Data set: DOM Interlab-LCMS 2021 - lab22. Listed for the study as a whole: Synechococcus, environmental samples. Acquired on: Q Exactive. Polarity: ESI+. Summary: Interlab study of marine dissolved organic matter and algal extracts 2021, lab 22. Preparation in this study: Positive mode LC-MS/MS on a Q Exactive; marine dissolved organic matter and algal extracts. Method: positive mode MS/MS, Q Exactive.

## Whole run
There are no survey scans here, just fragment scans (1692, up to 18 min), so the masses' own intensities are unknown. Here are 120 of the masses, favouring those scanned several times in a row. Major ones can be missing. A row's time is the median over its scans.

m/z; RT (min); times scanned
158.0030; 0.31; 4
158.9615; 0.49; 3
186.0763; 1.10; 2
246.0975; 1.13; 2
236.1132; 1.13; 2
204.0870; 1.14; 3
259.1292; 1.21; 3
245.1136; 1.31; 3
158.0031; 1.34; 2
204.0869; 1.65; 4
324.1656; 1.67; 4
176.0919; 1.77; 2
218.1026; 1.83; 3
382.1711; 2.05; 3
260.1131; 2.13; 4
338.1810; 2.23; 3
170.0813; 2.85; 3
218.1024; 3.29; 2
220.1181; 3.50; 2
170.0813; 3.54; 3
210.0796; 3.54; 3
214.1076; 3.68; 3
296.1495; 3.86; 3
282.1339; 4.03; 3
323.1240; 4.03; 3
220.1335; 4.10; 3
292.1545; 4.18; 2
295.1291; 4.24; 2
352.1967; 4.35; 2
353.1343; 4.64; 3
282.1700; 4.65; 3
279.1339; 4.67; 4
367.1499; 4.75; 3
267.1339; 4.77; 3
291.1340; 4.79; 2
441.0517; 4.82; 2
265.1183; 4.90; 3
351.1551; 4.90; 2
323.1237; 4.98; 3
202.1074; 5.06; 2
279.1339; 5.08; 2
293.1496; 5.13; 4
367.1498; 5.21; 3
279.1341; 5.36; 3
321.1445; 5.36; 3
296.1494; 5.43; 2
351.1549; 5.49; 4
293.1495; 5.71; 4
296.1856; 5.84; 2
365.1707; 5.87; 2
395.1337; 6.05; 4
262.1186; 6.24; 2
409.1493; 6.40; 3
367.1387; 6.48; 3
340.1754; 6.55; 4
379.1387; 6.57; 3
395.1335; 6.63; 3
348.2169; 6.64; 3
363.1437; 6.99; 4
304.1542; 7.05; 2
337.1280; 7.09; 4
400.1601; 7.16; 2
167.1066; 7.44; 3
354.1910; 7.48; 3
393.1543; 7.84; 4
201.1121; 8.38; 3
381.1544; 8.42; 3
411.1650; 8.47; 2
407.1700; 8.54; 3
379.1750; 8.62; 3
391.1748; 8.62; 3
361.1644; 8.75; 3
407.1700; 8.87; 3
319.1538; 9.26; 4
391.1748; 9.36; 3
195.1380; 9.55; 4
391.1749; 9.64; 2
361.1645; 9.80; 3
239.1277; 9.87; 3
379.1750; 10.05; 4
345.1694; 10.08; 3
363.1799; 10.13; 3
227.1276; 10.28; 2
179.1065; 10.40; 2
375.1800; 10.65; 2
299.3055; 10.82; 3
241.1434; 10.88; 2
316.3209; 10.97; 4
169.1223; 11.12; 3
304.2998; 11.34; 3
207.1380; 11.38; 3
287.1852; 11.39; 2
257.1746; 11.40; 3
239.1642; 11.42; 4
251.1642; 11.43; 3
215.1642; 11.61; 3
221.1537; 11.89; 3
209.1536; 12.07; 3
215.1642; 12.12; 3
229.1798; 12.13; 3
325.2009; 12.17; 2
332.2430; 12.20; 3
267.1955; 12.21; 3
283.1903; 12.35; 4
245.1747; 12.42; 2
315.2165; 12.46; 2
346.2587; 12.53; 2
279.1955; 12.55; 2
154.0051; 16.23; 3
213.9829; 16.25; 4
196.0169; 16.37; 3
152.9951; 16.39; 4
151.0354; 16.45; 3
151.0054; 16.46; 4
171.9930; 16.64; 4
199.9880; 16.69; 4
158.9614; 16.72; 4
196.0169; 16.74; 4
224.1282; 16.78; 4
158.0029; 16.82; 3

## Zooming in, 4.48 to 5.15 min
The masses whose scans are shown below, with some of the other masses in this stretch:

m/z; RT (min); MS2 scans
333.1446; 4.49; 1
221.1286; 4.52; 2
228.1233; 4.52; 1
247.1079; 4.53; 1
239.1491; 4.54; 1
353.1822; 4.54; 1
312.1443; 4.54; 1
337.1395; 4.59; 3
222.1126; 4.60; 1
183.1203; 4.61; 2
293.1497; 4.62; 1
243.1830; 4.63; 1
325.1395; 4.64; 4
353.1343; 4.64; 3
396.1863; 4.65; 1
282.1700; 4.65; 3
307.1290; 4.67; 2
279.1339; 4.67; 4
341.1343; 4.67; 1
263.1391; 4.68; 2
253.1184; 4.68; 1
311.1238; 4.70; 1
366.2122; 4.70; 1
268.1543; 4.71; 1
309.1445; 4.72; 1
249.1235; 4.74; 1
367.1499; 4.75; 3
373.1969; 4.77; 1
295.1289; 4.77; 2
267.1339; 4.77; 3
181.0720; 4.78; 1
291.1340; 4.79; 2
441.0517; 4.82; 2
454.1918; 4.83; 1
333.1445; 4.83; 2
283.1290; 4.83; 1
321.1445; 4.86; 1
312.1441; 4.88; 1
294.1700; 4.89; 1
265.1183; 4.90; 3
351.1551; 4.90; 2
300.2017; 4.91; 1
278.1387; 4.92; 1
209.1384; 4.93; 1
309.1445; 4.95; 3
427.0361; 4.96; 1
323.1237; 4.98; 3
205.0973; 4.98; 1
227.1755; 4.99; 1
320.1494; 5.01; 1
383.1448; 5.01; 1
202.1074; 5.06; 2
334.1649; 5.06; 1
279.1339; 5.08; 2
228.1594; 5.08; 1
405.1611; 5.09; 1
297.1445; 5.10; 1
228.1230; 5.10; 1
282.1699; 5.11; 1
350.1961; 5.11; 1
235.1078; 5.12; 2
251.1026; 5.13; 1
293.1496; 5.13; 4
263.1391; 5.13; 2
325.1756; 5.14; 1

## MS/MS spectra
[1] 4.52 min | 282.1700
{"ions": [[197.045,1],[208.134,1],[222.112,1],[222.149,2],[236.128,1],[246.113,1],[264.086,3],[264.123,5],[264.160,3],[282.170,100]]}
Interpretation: Ion formula probably C15H24NO4+.

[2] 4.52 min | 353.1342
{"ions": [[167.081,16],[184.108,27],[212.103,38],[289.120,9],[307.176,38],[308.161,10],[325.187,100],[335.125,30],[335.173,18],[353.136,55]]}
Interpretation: Composition C16H21N2O7+; not identified further. A better scan would help confirm this.

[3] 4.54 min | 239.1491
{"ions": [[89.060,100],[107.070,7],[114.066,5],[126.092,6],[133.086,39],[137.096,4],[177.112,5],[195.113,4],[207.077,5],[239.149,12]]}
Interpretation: Likely pentaethylene glycol, OCCOCCOCCOCCOCCO (C10H22O6, [M+H]+). Likely class: Organooxygen compounds.
Peaks:
89.060 C4H9O2+ (piece *CCOCCO)
107.070 C4H11O3+ (piece *OCCOCCO)
133.086 C6H13O3+ (piece *CCOCCOCCO)
137.096 C9H13O+
177.112 C8H17O4+ (piece *CCOCCOCCOCCO)
239.149 C10H23O6+ precursor
Structure candidates for C10H22O6 [M+H]+, most likely first:
81% pentaethylene glycol, OCCOCCOCCOCCOCCO
19% none of these

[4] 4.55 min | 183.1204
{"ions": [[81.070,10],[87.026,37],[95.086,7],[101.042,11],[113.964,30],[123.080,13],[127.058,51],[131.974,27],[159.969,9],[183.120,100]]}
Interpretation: Ion formula probably C11H19S+.
Peaks:
81.070 C6H9+
87.026 C4H7S+
95.086 C7H11+
101.042 C5H9S+
127.058 C7H11S+
183.120 C11H19S+ precursor

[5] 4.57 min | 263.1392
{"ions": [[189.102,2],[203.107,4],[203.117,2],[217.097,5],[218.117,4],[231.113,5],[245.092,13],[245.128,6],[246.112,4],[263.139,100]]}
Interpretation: C14H19N2O3+; most likely C14H18N2O3 as [M+H]+. No structure assigned.
Peaks:
189.102 C11H13N2O+
203.107 C13H15O2+
203.117 C12H15N2O+
217.097 C12H13N2O2+
218.117 C13H16NO2+
231.113 C13H15N2O2+
245.128 C14H17N2O2+
246.112 C14H16NO3+
263.139 C14H19N2O3+ precursor

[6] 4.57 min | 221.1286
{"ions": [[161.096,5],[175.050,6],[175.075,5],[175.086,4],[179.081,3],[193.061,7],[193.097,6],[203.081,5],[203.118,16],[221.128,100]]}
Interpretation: Ion formula probably C12H17N2O2+.
Peaks:
161.096 C11H13O+
175.075 C11H11O2+
175.086 C10H11N2O+
179.081 C9H11N2O2+
193.097 C10H13N2O2+
203.118 C12H15N2O+
221.128 C12H17N2O2+ precursor

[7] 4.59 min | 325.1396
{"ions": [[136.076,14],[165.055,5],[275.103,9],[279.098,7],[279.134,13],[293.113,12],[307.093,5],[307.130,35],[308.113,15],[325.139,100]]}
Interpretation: C15H21N2O6+; most likely C15H20N2O6 as [M+H]+. No structure assigned.
Peaks:
136.076 C8H10NO+
165.055 C9H9O3+
275.103 C14H15N2O4+
279.098 C13H15N2O5+
279.134 C14H19N2O4+
293.113 C14H17N2O5+
308.113 C15H18NO6+
325.139 C15H21N2O6+ precursor

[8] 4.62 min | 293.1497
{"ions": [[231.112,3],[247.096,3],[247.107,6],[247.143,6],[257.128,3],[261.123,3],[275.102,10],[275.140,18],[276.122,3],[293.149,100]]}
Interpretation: C15H21N2O4+; most likely C15H20N2O4 as [M+H]+. No structure assigned.
Peaks:
231.112 C13H15N2O2+
247.096 C14H15O4+
247.107 C13H15N2O3+
247.143 C14H19N2O2+
257.128 C15H17N2O2+
261.123 C14H17N2O3+
275.140 C15H19N2O3+
293.149 C15H21N2O4+ precursor
Structure candidates for C15H20N2O4 [M+H]+, most likely first:
16% Epiderstatin, CC1CC(C)C(O)=NC1=CC(=O)CC1CC(=O)N=C(O)C1
84% none of these

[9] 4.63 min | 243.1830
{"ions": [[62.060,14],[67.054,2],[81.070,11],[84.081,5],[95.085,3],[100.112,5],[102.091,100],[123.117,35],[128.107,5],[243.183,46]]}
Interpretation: Small ions: 123.117 C9H15+, 102.091 C5H12NO+, 100.112 C6H14N+, 84.081 C5H10N+, 81.070 C6H9+, 62.060 C2H8NO+. No formula scored well. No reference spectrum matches.

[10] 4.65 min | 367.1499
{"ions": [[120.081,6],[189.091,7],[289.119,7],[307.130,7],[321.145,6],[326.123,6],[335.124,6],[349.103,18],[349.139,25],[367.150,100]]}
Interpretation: C17H23N2O7+; most likely C17H22N2O7 as [M+H]+. No structure assigned.
Peaks:
120.081 C8H10N+
189.091 C12H13O2+
289.119 C15H17N2O4+
307.130 C15H19N2O5+
321.145 C16H21N2O5+
326.123 C15H20NO7+
335.124 C16H19N2O6+
349.139 C17H21N2O6+
367.150 C17H23N2O7+ precursor

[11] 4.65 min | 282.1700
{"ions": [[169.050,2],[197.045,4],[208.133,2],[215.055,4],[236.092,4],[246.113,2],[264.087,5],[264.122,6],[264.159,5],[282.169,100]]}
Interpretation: Ion formula probably C15H24NO4+.

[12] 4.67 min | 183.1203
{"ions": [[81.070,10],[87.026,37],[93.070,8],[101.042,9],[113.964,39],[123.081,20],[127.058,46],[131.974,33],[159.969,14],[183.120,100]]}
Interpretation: Ion formula probably C11H19S+.

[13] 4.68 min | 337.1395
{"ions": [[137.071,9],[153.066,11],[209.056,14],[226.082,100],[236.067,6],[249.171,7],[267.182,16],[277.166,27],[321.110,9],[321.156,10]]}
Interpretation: Composition C16H21N2O6+; not identified further. A better scan would help confirm this.

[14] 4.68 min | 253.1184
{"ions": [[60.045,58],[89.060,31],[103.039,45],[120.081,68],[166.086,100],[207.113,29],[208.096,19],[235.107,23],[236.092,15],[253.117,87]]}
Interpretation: Likely Ser-phe, NC(CO)C(=O)NC(Cc1ccccc1)C(=O)O or a close isomer (C12H16N2O4, [M+H]+). Likely class: Carboxylic acids and derivatives.
Peaks:
60.045 C2H6NO+
89.060 C4H9O2+
103.039 C4H7O3+
120.081 C8H10N+
166.086 C9H12NO2+
207.113 C11H15N2O2+
208.096 C11H14NO3+
236.092 C12H14NO4+
253.117 C12H17N2O4+ precursor

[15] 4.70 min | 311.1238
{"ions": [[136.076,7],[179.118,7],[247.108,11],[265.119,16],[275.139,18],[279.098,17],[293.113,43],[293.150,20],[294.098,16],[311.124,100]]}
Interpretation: C14H19N2O6+; most likely C14H18N2O6 as [M+H]+. No structure assigned.
Peaks:
136.076 C8H10NO+
179.118 C10H15N2O+
247.108 C13H15N2O3+
265.119 C13H17N2O4+
279.098 C13H15N2O5+
293.113 C14H17N2O5+
294.098 C14H16NO6+
311.124 C14H19N2O6+ precursor
Structure candidates for C14H18N2O6 [M+H]+, most likely first:
50% NC(=O)CCC(NC(Cc1ccc(O)cc1)C(=O)O)C(=O)O
8% Glutamyltyrosine, NC(CCC(=O)NC(Cc1ccc(O)cc1)C(=O)O)C(=O)O
4% O=C(O)CCCCN=CC=C1C=C(C(=O)O)NC(C(=O)O)C1
4% NC(CCC(=O)O)C(=O)C(N)(Cc1ccc(O)cc1)C(=O)O
4% NC(Cc1ccc(O)cc1C(=O)C(N)CCC(=O)O)C(=O)O
30% none of these

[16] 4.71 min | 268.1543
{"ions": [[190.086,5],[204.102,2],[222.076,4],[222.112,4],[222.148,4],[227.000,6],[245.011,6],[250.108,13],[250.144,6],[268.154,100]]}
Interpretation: C14H22NO4+; most likely C14H21NO4 as [M+H]+. No structure assigned.

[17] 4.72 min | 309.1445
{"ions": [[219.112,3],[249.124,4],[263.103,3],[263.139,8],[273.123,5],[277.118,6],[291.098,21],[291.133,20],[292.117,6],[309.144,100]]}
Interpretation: Ion formula probably C15H21N2O5+.
Peaks:
219.112 C12H15N2O2+
249.124 C13H17N2O3+
263.103 C13H15N2O4+
263.139 C14H19N2O3+
273.123 C15H17N2O3+
277.118 C14H17N2O4+
291.133 C15H19N2O4+
292.117 C15H18NO5+
309.144 C15H21N2O5+ precursor

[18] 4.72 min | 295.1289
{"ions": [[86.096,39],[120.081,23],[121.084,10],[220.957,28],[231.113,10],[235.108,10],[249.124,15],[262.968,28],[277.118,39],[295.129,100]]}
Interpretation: C14H19N2O5+; most likely C14H18N2O5 as [M+H]+. No structure assigned.
Peaks:
86.096 C5H12N+
120.081 C8H10N+
231.113 C13H15N2O2+
235.108 C12H15N2O3+
249.124 C13H17N2O3+
277.118 C14H17N2O4+
295.129 C14H19N2O5+ precursor
Structure candidates for C14H18N2O5 [M+H]+, most likely first:
13% NC(=O)CCC(NC(Cc1ccccc1)C(=O)O)C(=O)O
7% Aspartame, COC(=O)C(Cc1ccccc1)NC(=O)C(N)CC(=O)O
80% none of these

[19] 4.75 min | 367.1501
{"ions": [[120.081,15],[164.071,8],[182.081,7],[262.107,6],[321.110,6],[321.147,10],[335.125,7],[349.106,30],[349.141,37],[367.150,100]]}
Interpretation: Ion formula probably C17H23N2O7+.
Peaks:
120.081 C8H10N+
164.071 C9H10NO2+
182.081 C9H12NO3+
262.107 C14H16NO4+
335.125 C16H19N2O6+
349.141 C17H21N2O6+
367.150 C17H23N2O7+ precursor

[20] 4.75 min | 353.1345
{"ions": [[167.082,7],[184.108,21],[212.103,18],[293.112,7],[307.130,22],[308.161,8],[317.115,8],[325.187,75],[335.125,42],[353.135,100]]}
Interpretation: Ion formula probably C16H21N2O7+. A better scan would help confirm this.

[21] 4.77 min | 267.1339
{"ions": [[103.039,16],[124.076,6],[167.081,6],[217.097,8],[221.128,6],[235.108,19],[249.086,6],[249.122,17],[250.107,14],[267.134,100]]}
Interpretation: C13H19N2O4+; most likely C13H18N2O4 as [M+H]+. No structure assigned.
Peaks:
103.039 C4H7O3+
124.076 C7H10NO+
167.081 C8H11N2O2+
217.097 C12H13N2O2+
221.128 C12H17N2O2+
235.108 C12H15N2O3+
250.107 C13H16NO4+
267.134 C13H19N2O4+ precursor

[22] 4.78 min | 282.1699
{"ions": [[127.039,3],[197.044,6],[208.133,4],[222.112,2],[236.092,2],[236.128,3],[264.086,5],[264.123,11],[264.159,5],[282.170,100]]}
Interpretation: Ion formula probably C15H24NO4+.

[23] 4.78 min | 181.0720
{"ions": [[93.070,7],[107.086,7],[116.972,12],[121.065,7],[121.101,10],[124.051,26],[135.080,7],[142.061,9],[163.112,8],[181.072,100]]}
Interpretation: Tentatively Theophylline, Cn1c(=O)c2[nH]cnc2n(C)c1=O (C7H8N4O2, [M+H]+).

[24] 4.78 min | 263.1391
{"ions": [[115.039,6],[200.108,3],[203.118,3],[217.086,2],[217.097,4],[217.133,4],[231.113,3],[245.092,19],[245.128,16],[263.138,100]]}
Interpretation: C14H19N2O3+; most likely C14H18N2O3 as [M+H]+. No structure assigned.
Peaks:
115.039 C5H7O3+
200.108 C13H14NO+
203.118 C12H15N2O+
217.086 C13H13O3+
217.097 C12H13N2O2+
217.133 C13H17N2O+
231.113 C13H15N2O2+
245.128 C14H17N2O2+
263.138 C14H19N2O3+ precursor

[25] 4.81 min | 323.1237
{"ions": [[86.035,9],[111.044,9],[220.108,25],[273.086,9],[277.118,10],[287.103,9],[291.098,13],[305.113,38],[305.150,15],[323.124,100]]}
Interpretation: Composition C15H19N2O6+; not identified further. A better scan would help confirm this.
Peaks:
111.044 C6H7O2+
273.086 C14H13N2O4+
277.118 C14H17N2O4+
287.103 C15H15N2O4+
291.098 C14H15N2O5+
305.113 C15H17N2O5+
323.124 C15H19N2O6+ precursor

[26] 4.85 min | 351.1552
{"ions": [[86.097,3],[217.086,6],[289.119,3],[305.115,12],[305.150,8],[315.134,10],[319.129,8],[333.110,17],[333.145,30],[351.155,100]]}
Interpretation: Ion formula probably C17H23N2O6+.
Peaks:
86.097 C5H12N+
217.086 C13H13O3+
289.119 C15H17N2O4+
305.150 C16H21N2O4+
315.134 C17H19N2O4+
319.129 C16H19N2O5+
333.145 C17H21N2O5+
351.155 C17H23N2O6+ precursor

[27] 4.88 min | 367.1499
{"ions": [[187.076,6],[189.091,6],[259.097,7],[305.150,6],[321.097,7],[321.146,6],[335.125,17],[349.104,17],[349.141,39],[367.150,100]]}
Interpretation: C17H23N2O7+; most likely C17H22N2O7 as [M+H]+. No structure assigned.
Peaks:
187.076 C12H11O2+
189.091 C12H13O2+
259.097 C15H15O4+
305.150 C16H21N2O4+
321.097 C16H17O7+
335.125 C16H19N2O6+
367.150 C17H23N2O7+ precursor

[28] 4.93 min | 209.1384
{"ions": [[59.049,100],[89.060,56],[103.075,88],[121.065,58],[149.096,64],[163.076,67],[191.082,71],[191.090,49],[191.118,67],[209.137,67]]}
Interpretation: Small ions: 103.075 C5H11O2+, 89.060 C4H9O2+, 59.049 C3H7O+. Possible markers: 89.060 (polyethylene glycol unit). No formula scored well. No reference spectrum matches.

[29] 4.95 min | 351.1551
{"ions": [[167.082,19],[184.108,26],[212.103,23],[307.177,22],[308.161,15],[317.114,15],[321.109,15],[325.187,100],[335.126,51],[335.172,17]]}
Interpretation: Ion formula probably C17H23N2O6+. A better scan would help confirm this.

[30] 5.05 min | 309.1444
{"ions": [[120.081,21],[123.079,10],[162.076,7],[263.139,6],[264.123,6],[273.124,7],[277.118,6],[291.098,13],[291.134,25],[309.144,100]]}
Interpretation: Composition C15H21N2O5+; not identified further. A better scan would help confirm this.
Peaks:
120.081 C8H10N+
162.076 C6H12NO4+
263.139 C14H19N2O3+
264.123 C14H18NO4+
273.124 C15H17N2O3+
277.118 C14H17N2O4+
291.134 C15H19N2O4+
309.144 C15H21N2O5+ precursor

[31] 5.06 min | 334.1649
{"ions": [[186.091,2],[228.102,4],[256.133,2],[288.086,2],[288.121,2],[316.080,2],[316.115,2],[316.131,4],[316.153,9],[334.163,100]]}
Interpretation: Composition C18H24NO5+; not identified further.

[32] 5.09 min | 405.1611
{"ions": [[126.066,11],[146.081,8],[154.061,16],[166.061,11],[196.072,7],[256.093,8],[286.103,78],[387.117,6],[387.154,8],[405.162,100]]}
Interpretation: Small ions: 154.061 C6H8N3O2+, 146.081 C6H12NO3+, 126.066 C5H8N3O+. Candidate ion formulas, none certain: C15H25N4O9+, score 0.25. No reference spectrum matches.

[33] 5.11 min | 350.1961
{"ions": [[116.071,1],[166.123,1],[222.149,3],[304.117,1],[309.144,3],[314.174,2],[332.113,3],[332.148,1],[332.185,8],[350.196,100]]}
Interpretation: Composition C19H28NO5+; not identified further.

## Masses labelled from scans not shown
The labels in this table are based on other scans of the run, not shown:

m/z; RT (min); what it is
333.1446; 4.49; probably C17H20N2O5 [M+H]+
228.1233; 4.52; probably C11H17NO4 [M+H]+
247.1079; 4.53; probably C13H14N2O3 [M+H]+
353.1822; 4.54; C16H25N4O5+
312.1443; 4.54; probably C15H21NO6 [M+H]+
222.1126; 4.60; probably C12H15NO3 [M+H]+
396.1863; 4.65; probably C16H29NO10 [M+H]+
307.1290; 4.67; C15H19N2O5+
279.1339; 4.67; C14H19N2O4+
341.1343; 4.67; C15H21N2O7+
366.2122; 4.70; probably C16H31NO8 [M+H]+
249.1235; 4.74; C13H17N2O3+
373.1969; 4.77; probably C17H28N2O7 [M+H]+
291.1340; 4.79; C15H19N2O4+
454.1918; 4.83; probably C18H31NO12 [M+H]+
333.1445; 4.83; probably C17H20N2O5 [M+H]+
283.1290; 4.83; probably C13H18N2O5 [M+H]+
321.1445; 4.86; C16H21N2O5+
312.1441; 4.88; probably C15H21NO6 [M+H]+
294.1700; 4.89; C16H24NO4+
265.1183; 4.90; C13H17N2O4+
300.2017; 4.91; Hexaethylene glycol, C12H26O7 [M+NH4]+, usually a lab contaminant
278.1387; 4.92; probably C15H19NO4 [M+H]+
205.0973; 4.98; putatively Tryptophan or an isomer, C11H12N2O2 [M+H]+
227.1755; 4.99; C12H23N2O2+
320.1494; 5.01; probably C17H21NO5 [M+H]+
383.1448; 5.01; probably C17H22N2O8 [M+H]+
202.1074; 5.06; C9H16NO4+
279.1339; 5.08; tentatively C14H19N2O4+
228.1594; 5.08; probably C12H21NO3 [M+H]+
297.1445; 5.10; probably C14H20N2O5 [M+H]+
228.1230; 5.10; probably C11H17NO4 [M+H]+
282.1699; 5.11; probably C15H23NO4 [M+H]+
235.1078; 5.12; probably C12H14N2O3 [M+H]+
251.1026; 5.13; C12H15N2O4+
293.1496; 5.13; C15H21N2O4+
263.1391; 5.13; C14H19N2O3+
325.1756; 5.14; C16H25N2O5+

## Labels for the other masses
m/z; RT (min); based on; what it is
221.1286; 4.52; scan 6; tentatively C12H17N2O2+
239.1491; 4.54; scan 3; likely pentaethylene glycol, C10H22O6 [M+H]+, usually a lab contaminant
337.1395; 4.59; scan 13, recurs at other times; probably C16H21N2O6+ (perhaps background, or a peak's tail)
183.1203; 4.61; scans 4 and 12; tentatively C11H19S+
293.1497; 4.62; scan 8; probably C15H20N2O4 [M+H]+
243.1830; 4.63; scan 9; unknown
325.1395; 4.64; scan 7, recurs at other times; probably C15H20N2O6 [M+H]+ (perhaps background, or a peak's tail)
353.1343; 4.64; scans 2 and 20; probably C16H21N2O7+
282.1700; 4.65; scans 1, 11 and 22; tentatively C15H24NO4+
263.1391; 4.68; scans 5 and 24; probably C14H18N2O3 [M+H]+
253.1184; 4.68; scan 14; likely Ser-phe or an isomer, C12H16N2O4 [M+H]+
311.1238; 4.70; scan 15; probably C14H18N2O6 [M+H]+
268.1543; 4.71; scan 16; probably C14H21NO4 [M+H]+
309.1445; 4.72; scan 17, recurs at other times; tentatively C15H21N2O5+ (perhaps background, or a peak's tail)
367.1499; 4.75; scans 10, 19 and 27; probably C17H22N2O7 [M+H]+
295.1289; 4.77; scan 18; probably C14H18N2O5 [M+H]+
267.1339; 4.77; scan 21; probably C13H18N2O4 [M+H]+
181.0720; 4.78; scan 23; tentatively Theophylline, C7H8N4O2 [M+H]+
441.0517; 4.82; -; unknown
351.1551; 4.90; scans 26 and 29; tentatively C17H23N2O6+
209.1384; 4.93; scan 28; unknown
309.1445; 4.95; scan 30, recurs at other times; probably C15H21N2O5+ (perhaps background, or a peak's tail)
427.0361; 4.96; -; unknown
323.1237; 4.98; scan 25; probably C15H19N2O6+
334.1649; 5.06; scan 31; probably C18H24NO5+
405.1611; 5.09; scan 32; unknown
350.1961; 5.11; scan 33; probably C19H28NO5+